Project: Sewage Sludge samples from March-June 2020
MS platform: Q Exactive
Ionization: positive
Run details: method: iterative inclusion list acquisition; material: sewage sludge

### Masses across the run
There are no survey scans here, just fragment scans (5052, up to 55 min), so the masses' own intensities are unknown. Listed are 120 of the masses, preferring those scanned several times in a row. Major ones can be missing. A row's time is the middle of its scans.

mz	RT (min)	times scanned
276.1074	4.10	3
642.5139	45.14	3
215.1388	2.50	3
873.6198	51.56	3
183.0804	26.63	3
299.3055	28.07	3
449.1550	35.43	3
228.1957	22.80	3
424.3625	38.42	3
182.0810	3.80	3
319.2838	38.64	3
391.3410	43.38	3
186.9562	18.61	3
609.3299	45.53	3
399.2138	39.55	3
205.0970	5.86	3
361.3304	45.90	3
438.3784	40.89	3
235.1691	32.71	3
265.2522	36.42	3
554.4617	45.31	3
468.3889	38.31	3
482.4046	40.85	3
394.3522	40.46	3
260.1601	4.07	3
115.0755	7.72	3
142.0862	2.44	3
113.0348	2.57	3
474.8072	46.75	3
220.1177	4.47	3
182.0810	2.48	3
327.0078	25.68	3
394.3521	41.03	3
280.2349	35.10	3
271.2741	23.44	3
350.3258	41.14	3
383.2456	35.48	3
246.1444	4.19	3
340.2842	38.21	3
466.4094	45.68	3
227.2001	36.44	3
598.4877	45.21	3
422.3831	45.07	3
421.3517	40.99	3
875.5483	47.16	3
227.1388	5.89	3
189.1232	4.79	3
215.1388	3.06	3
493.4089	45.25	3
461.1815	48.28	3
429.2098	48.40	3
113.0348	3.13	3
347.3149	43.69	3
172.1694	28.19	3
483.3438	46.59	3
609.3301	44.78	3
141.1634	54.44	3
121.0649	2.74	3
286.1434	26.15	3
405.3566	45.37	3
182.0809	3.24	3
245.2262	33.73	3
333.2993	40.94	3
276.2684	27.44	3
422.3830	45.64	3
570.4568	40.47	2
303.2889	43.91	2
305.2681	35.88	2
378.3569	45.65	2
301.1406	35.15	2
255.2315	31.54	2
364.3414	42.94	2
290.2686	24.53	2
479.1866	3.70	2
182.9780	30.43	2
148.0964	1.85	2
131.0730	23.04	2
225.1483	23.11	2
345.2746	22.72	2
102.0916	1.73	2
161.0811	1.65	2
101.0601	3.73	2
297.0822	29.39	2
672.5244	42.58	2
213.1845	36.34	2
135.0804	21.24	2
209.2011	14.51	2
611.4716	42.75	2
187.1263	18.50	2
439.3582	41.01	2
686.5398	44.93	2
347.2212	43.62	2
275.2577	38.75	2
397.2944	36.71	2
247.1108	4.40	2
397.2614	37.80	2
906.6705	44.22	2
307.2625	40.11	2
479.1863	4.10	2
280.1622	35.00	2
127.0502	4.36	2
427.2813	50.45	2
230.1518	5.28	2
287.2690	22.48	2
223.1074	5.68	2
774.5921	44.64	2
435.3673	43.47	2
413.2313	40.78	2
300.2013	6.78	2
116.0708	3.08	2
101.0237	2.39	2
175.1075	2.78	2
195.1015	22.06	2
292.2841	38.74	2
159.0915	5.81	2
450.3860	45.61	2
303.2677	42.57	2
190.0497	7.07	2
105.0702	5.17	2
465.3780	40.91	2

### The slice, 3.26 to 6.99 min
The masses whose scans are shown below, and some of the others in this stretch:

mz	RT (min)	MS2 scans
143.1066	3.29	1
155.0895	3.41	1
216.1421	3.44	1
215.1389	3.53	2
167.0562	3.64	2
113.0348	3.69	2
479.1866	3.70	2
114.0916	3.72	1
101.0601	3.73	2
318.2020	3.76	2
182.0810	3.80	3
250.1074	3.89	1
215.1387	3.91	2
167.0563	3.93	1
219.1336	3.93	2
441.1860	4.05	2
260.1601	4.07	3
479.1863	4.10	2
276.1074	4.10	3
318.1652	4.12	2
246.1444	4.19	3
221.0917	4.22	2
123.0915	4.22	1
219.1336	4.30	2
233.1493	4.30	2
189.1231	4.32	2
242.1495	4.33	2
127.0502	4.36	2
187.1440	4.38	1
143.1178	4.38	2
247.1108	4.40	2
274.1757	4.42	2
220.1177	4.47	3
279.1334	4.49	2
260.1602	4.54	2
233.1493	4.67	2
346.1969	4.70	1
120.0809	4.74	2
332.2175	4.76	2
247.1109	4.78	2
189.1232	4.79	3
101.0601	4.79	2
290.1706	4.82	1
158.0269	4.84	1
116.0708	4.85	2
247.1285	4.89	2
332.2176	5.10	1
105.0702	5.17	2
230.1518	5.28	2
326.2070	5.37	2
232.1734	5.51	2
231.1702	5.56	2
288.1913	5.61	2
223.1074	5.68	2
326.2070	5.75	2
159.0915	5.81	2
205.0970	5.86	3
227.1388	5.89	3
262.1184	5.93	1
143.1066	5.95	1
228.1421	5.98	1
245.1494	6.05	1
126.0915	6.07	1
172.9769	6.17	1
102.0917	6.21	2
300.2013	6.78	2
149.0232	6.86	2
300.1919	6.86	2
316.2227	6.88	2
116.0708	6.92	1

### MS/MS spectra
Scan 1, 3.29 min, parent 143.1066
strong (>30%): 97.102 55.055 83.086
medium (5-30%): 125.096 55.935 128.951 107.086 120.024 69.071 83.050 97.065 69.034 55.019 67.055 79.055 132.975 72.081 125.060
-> [M+H]+ of C8H14O2; a weak lead is gamma-Octanolactone, CCCCC1CCC(=O)O1 or something close to it. Estimated probability 0.67.
Ranked candidates for C8H14O2 [M+H]+: gamma-Octanolactone, CCCCC1CCC(=O)O1: 0.50; CCCC1CCCC(=O)O1: 0.17; none of these: 0.33
Peak assignments: m/z 55.019 C3H3O+; m/z 55.055 C4H7+; m/z 67.055 C5H7+; m/z 69.034 C4H5O+; m/z 69.071 C5H9+; m/z 79.055 C6H7+; m/z 83.050 C5H7O+; m/z 83.086 C6H11+; m/z 97.065 C6H9O+; m/z 97.102 C7H13+; m/z 107.086 C8H11+; m/z 125.096 C8H13O+

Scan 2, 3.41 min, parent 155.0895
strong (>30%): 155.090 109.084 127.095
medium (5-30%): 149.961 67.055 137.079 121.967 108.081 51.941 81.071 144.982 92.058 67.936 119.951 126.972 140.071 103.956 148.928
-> The ion is C8H12NO2+. What was isolated is the M+1 isotope of that ion.

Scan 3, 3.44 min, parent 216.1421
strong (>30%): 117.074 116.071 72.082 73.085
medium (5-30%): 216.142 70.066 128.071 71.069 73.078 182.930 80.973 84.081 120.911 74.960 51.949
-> The ion is C10H19N2O3+. Estimated probability 0.98. Likely class: Carboxylic acids and derivatives. What was isolated is the M+1 isotope of that ion.

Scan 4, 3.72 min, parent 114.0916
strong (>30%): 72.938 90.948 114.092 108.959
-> Ion formula probably C6H12NO+. Much of the strong signal is not assigned to this ion.

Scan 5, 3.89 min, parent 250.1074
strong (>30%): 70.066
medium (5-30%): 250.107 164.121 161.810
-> Ion formula probably C13H16NO4+. Estimated probability 0.52.
Peak assignments: m/z 70.066 C4H8N+; m/z 250.107 C13H16NO4+ precursor

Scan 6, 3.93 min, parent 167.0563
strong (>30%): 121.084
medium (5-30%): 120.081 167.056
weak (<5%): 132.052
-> Ion formula probably C6H7N4O2+. A better scan would help confirm this. Much of the strong signal is not assigned to this ion.

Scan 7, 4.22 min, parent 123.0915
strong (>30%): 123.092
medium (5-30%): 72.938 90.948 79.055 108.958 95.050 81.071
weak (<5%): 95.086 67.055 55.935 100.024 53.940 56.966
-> Ion formula probably C7H11N2+. This spectrum alone may not be enough to confirm it.

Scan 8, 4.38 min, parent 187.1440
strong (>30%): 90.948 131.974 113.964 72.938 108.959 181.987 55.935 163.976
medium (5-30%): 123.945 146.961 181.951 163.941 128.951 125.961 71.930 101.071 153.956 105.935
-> Ion formula probably C9H19N2O2+. May be an in-source fragment. Much of the strong signal is not assigned to this ion.

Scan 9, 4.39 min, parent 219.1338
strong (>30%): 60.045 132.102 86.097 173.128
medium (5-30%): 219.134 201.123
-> [M+H]+ of C9H18N2O4; a weak lead is Serylleucine, CC(C)CC(NC(=O)C(N)CO)C(=O)O or something close to it. Estimated probability 0.65. Likely class: Carboxylic acids and derivatives.
Peak assignments: m/z 60.045 C2H6NO+; m/z 86.097 C5H12N+; m/z 132.102 C6H14NO2+; m/z 173.128 C8H17N2O2+; m/z 201.123 C9H17N2O3+; m/z 219.134 C9H19N2O4+ precursor

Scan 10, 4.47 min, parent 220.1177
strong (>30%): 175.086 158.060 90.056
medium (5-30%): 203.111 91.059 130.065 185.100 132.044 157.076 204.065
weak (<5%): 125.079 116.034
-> The ion is C9H18NO5+. A better scan would help confirm this. Much of the strong signal is not assigned to this ion.

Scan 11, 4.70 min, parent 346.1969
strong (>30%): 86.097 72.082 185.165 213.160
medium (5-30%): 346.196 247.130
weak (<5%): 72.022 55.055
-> C15H28N3O6+; most likely C15H27N3O6 as [M+H]+. No structure assigned. Estimated probability 0.93. Likely class: Polypeptides. A better scan would help confirm this.
Peak assignments: m/z 55.055 C4H7+; m/z 72.082 C4H10N+; m/z 86.097 C5H12N+; m/z 185.165 C10H21N2O+; m/z 213.160 C11H21N2O2+; m/z 247.130 C10H19N2O5+; m/z 346.196 C15H28N3O6+ precursor

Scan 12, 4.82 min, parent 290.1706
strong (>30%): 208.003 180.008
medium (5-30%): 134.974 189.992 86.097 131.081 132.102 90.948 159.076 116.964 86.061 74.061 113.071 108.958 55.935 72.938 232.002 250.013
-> The ion is C12H24N3O5+. This ion alone may not settle the call. Much of the strong signal is not assigned to this ion.

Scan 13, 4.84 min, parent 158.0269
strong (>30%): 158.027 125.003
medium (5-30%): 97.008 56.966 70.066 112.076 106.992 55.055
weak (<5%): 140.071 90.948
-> Ion formula probably C6H8NO2S+. This spectrum alone may not be enough to confirm it.

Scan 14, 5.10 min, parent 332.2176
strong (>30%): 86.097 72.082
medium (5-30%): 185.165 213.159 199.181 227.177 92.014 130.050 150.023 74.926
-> C15H30N3O5+; most likely C15H29N3O5 as [M+H]+. No structure assigned. Estimated probability 0.96.
Ranked candidates for C15H29N3O5 [M+H]+: Ile-Ile-Ser, CCC(C)C(N)C(=O)NC(C(=O)NC(CO)C(=O)O)C(C)CC: 0.09; Ile-Leu-Ser, CCC(C)C(N)C(=O)NC(CC(C)C)C(=O)NC(CO)C(=O)O: 0.08; Leu-Ile-Ser, CCC(C)C(NC(=O)C(N)CC(C)C)C(=O)NC(CO)C(=O)O: 0.07; Leu-Leu-Ser, CC(C)CC(N)C(=O)NC(CC(C)C)C(=O)NC(CO)C(=O)O: 0.05; none of these: 0.71
Peak assignments: m/z 72.082 C4H10N+; m/z 86.097 C5H12N+; m/z 130.050 C5H8NO3+; m/z 185.165 C10H21N2O+; m/z 199.181 C11H23N2O+; m/z 227.177 C12H23N2O2+

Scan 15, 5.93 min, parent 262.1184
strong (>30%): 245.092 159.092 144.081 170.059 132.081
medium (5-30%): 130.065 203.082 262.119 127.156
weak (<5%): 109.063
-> [M+H]+ of C13H15N3O3: Trp-gly, NC(Cc1c[nH]c2ccccc12)C(=O)NCC(=O)O, or an isomer much like it. Estimated probability 0.91. Likely class: Carboxylic acids and derivatives.
Peak assignments: m/z 130.065 C9H8N+; m/z 132.081 C9H10N+; m/z 144.081 C10H10N+; m/z 159.092 C10H11N2+; m/z 203.082 C11H11N2O2+; m/z 262.119 C13H16N3O3+ precursor

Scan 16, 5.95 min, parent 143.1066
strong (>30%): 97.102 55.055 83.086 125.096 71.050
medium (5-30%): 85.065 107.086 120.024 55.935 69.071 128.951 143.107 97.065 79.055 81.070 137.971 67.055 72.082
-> [M+H]+ of C8H14O2; a weak lead is gamma-Octanolactone, CCCCC1CCC(=O)O1 or something close to it. Estimated probability 0.66. Likely class: Lactones.
Ranked candidates for C8H14O2 [M+H]+: gamma-Octanolactone, CCCCC1CCC(=O)O1: 0.49; CCCC1CCCC(=O)O1: 0.17; none of these: 0.34
Peak assignments: m/z 55.055 C4H7+; m/z 67.055 C5H7+; m/z 69.071 C5H9+; m/z 71.050 C4H7O+; m/z 79.055 C6H7+; m/z 81.070 C6H9+; m/z 83.086 C6H11+; m/z 85.065 C5H9O+; m/z 97.065 C6H9O+; m/z 97.102 C7H13+; m/z 107.086 C8H11+; m/z 125.096 C8H13O+; m/z 143.107 C8H15O2+ precursor

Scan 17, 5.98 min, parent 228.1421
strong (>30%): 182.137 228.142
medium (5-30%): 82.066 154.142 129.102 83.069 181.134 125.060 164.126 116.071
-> The ion is C11H19N2O3+. What was isolated is the M+1 isotope of that ion.

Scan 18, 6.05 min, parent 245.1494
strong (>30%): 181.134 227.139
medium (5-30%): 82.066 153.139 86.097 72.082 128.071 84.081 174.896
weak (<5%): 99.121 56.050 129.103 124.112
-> C11H21N2O4+; most likely C11H20N2O4 as [M+H]+. No structure assigned. Estimated probability 0.78.
Peak assignments: m/z 56.050 C3H6N+; m/z 72.082 C4H10N+; m/z 82.066 C5H8N+; m/z 84.081 C5H10N+; m/z 86.097 C5H12N+; m/z 124.112 C8H14N+; m/z 128.071 C6H10NO2+; m/z 129.103 C6H13N2O+; m/z 153.139 C9H17N2+; m/z 181.134 C10H17N2O+; m/z 227.139 C11H19N2O3+

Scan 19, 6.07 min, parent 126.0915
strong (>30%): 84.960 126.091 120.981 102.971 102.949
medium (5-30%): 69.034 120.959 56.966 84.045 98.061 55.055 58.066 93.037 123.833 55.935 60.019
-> Ion formula probably C7H12NO+. May be an in-source fragment. Much of the strong signal is not assigned to this ion.

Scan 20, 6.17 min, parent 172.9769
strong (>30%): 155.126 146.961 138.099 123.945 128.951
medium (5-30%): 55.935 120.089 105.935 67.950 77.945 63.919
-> Reads as inorganic or metal-containing ion. Estimated probability 0.65.

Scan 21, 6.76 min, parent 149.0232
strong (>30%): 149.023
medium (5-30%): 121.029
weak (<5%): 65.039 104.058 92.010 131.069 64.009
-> The ion is C8H5O3+. Estimated probability 1.00.
Peak assignments: m/z 65.039 C5H5+; m/z 121.029 C7H5O2+; m/z 149.023 C8H5O3+ precursor

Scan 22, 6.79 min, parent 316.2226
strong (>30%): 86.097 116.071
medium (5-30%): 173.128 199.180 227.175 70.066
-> C15H30N3O4+; most likely C15H29N3O4 as [M+H]+. No structure assigned. Estimated probability 0.99.
Peak assignments: m/z 70.066 C4H8N+; m/z 86.097 C5H12N+; m/z 116.071 C5H10NO2+; m/z 173.128 C8H17N2O2+; m/z 199.180 C11H23N2O+; m/z 227.175 C12H23N2O2+

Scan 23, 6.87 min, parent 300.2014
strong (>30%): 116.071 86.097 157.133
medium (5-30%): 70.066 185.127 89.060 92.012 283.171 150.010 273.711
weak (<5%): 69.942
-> Ion formula probably C13H26N5O3+. Estimated probability 0.63.
Peak assignments: m/z 70.066 C4H8N+; m/z 86.097 C5H12N+; m/z 116.071 C5H10NO2+; m/z 157.133 C8H17N2O+

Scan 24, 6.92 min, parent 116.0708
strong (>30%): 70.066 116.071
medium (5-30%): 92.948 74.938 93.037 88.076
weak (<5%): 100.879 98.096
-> C5H9NO2, seen as [M+H]+; assigned to Proline, O=C(O)C1CCCN1. Estimated probability 0.96.
Ranked candidates for C5H9NO2 [M+H]+: Proline, O=C(O)C1CCCN1: 0.96; none of these: 0.04
Peak assignments: m/z 70.066 C4H8N+ pyrrolinium (proline/pyrrolidine immonium); m/z 88.076 C4H10NO+; m/z 116.071 C5H10NO2+ precursor

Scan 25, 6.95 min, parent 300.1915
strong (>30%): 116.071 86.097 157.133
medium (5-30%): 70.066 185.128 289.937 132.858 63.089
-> C14H26N3O4+; most likely C14H25N3O4 as [M+H]+. No structure assigned. Estimated probability 1.00.
Ranked candidates for C14H25N3O4 [M+H]+: Ala-Ile-Pro, CCC(C)C(NC(=O)C(C)N)C(=O)N1CCCC1C(=O)O: 0.11; Ala-Leu-Pro, CC(C)CC(NC(=O)C(C)N)C(=O)N1CCCC1C(=O)O: 0.09; none of these: 0.80
Peak assignments: m/z 70.066 C4H8N+; m/z 86.097 C5H12N+; m/z 116.071 C5H10NO2+; m/z 157.133 C8H17N2O+

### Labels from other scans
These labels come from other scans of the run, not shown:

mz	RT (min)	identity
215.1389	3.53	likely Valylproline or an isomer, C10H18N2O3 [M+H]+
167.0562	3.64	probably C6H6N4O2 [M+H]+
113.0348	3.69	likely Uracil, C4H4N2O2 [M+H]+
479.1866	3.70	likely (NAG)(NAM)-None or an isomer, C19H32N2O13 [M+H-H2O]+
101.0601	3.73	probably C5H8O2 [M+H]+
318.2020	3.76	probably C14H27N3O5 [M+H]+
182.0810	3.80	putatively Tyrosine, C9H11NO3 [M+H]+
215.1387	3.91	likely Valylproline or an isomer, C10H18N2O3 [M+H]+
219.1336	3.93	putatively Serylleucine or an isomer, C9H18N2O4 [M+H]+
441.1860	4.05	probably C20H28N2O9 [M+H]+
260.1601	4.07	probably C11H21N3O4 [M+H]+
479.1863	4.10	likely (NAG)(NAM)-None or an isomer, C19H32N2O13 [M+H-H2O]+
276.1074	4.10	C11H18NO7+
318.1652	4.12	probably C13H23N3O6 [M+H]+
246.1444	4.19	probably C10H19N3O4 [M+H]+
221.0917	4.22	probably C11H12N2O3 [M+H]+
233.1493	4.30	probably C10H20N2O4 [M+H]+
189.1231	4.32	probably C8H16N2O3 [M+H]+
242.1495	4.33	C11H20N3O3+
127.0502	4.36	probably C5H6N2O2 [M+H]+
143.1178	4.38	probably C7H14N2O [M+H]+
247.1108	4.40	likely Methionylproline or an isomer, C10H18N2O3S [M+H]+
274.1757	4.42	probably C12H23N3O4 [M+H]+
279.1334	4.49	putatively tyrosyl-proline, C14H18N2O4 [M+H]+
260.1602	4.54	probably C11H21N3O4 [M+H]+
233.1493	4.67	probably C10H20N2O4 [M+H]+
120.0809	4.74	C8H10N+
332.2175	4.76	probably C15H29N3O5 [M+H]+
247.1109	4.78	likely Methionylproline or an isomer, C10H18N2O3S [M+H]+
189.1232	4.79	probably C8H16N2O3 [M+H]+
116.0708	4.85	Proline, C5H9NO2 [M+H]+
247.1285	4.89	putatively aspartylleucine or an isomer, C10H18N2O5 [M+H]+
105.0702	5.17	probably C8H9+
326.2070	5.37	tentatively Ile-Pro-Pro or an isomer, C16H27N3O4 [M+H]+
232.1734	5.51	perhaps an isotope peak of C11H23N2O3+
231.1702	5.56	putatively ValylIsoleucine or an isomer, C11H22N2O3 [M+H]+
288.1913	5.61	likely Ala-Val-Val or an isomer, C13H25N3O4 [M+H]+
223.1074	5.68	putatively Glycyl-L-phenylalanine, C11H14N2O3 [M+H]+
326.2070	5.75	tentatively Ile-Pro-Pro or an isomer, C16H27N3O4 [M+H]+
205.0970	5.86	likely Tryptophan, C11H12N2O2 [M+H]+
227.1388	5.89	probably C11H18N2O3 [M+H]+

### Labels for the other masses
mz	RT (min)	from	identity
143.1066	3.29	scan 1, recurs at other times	tentatively gamma-Octanolactone or an isomer, C8H14O2 [M+H]+ (perhaps background, or a peak's tail)
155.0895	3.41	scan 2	perhaps an isotope peak of C8H12NO2+
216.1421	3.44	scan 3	perhaps an isotope peak of C10H19N2O3+
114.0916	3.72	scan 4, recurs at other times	tentatively C6H12NO+ (the spectrum may be mixed) (perhaps background, or a peak's tail)
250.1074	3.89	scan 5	tentatively C13H16NO4+
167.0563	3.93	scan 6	tentatively C6H7N4O2+ (the spectrum may be mixed)
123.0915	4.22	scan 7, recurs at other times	tentatively C7H11N2+ (perhaps background, or a peak's tail)
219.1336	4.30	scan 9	tentatively Serylleucine or an isomer, C9H18N2O4 [M+H]+
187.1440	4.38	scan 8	tentatively C9H19N2O2+ (the spectrum may be mixed)
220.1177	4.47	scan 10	probably C9H18NO5+ (the spectrum may be mixed)
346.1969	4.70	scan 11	probably C15H27N3O6 [M+H]+
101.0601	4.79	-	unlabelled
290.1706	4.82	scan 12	probably C12H24N3O5+ (the spectrum may be mixed)
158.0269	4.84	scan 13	tentatively C6H8NO2S+
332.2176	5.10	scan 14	probably C15H29N3O5 [M+H]+
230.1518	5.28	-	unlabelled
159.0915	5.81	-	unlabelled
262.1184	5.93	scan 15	Trp-gly or an isomer, C13H15N3O3 [M+H]+
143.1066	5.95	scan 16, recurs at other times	tentatively gamma-Octanolactone or an isomer, C8H14O2 [M+H]+ (perhaps background, or a peak's tail)
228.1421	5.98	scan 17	perhaps an isotope peak of C11H19N2O3+
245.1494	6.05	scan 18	probably C11H20N2O4 [M+H]+
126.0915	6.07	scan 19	tentatively C7H12NO+ (the spectrum may be mixed)
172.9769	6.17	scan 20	probably an inorganic or metal-containing ion
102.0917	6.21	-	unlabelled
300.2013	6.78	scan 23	tentatively C13H26N5O3+
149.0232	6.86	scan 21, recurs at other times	C8H5O3+ (perhaps background, or a peak's tail)
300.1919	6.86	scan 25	probably C14H25N3O4 [M+H]+
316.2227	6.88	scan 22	probably C15H29N3O4 [M+H]+
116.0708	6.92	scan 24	Proline, C5H9NO2 [M+H]+